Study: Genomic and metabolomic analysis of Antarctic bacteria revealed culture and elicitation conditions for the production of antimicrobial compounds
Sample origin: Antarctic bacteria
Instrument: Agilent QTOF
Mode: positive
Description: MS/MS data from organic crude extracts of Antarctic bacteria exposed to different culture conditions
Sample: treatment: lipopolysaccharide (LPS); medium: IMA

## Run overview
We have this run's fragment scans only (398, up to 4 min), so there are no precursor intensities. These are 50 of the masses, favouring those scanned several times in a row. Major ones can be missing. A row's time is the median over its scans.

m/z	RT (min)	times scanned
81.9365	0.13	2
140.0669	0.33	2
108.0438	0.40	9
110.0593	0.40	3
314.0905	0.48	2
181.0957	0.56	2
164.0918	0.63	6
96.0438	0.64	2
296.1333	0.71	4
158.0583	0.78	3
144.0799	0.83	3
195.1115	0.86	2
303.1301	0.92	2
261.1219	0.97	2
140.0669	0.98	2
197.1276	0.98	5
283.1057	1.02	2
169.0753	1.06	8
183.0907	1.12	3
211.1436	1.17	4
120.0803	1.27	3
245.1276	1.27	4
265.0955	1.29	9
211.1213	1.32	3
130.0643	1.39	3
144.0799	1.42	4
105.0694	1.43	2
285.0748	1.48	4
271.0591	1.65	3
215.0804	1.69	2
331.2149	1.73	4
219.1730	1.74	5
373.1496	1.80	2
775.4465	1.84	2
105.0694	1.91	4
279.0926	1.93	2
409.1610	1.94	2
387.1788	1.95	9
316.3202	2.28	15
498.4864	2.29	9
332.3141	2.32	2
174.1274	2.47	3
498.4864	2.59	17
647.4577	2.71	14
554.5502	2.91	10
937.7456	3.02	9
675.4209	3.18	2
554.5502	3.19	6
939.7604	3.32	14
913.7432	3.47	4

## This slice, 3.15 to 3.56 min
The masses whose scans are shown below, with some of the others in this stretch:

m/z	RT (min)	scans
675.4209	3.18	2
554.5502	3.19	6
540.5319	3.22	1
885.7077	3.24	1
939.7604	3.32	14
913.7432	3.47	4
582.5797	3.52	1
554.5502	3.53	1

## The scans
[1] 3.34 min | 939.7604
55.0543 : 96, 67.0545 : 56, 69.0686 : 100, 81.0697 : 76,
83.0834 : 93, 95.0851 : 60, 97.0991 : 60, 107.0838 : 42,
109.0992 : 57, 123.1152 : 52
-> Likely formula C57H104O8 ([M+Na]+, ion C57H104NaO8+).
Fragment ions:
95.0851 C7H11+
81.0697 C6H9+
69.0686 C5H9+
67.0545 C5H7+
55.0543 C4H7+

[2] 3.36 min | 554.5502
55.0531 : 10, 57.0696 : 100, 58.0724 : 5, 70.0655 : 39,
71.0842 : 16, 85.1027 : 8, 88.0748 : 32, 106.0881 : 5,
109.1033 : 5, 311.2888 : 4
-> Ion formula probably C35H72NO3+.
Fragment ions:
71.0842 C5H11+
57.0696 C4H9+
55.0531 C4H7+

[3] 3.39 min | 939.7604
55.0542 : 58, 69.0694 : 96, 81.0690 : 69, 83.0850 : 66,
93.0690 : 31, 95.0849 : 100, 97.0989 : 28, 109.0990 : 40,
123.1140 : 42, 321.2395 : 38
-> Likely formula C57H104O8 ([M+Na]+, ion C57H104NaO8+).
Fragment ions:
95.0849 C7H11+
93.0690 C7H9+
83.0850 C6H11+
81.0690 C6H9+
69.0694 C5H9+
55.0542 C4H7+

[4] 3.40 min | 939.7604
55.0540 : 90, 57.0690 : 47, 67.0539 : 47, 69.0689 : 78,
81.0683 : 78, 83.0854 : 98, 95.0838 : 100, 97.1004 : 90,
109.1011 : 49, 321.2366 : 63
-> Likely formula C57H104O8 ([M+Na]+, ion C57H104NaO8+). This scan alone may not settle the call.
Fragment ions:
321.2366 C18H34NaO3+
109.1011 C8H13+
97.1004 C7H13+
83.0854 C6H11+
69.0689 C5H9+
67.0539 C5H7+
57.0690 C4H9+
55.0540 C4H7+

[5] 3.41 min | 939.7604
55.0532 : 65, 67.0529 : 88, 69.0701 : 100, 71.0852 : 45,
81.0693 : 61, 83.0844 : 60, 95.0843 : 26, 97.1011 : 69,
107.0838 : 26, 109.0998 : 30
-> Likely formula C57H104O8 ([M+Na]+, ion C57H104NaO8+). This scan alone may not settle the call.
Fragment ions:
97.1011 C7H13+
83.0844 C6H11+
81.0693 C6H9+
71.0852 C5H11+
69.0701 C5H9+
55.0532 C4H7+

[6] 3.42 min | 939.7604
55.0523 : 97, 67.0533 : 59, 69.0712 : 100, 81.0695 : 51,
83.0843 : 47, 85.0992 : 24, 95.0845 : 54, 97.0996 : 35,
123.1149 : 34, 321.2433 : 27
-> Likely formula C57H104O8 ([M+Na]+, ion C57H104NaO8+).
Fragment ions:
321.2433 C20H33O3+
97.0996 C7H13+
95.0845 C7H11+
83.0843 C6H11+
81.0695 C6H9+
69.0712 C5H9+
67.0533 C5H7+

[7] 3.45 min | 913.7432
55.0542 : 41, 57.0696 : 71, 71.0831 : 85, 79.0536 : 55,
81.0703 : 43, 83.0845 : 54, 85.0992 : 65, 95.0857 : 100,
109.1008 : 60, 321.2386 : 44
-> Ion formula probably C55H102NaO8+.
Fragment ions:
109.1008 C8H13+
95.0857 C7H11+
83.0845 C6H11+
81.0703 C6H9+
79.0536 C6H7+
57.0696 C4H9+
55.0542 C4H7+

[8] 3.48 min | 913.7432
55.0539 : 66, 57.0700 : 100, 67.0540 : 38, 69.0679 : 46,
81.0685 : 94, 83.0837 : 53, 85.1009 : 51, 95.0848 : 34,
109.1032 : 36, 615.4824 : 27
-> Ion formula probably C55H102NaO8+.
Fragment ions:
95.0848 C7H11+
85.1009 C6H13+
83.0837 C6H11+
67.0540 C5H7+
57.0700 C4H9+
55.0539 C4H7+

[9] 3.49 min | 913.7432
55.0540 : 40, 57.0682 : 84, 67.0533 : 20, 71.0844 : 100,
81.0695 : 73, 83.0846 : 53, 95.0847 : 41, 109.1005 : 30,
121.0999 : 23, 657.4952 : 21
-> Ion formula probably C55H102NaO8+.
Fragment ions:
109.1005 C8H13+
95.0847 C7H11+
83.0846 C6H11+
81.0695 C6H9+
71.0844 C5H11+
67.0533 C5H7+
57.0682 C4H9+
55.0540 C4H7+

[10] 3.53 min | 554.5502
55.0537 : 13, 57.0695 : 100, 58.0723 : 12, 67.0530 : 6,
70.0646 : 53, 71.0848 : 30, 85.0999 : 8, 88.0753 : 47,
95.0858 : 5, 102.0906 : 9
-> Ion formula probably C35H72NO3+.
Fragment ions:
95.0858 C7H11+
85.0999 C6H13+
71.0848 C5H11+
67.0530 C5H7+
57.0695 C4H9+
55.0537 C4H7+

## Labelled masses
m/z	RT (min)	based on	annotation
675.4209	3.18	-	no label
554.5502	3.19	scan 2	tentatively C35H72NO3+
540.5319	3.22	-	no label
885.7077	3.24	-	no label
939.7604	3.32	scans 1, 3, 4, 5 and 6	probably C57H104O8 [M+Na]+
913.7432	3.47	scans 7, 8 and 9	tentatively C55H102NaO8+
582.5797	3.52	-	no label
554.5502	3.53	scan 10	tentatively C35H72NO3+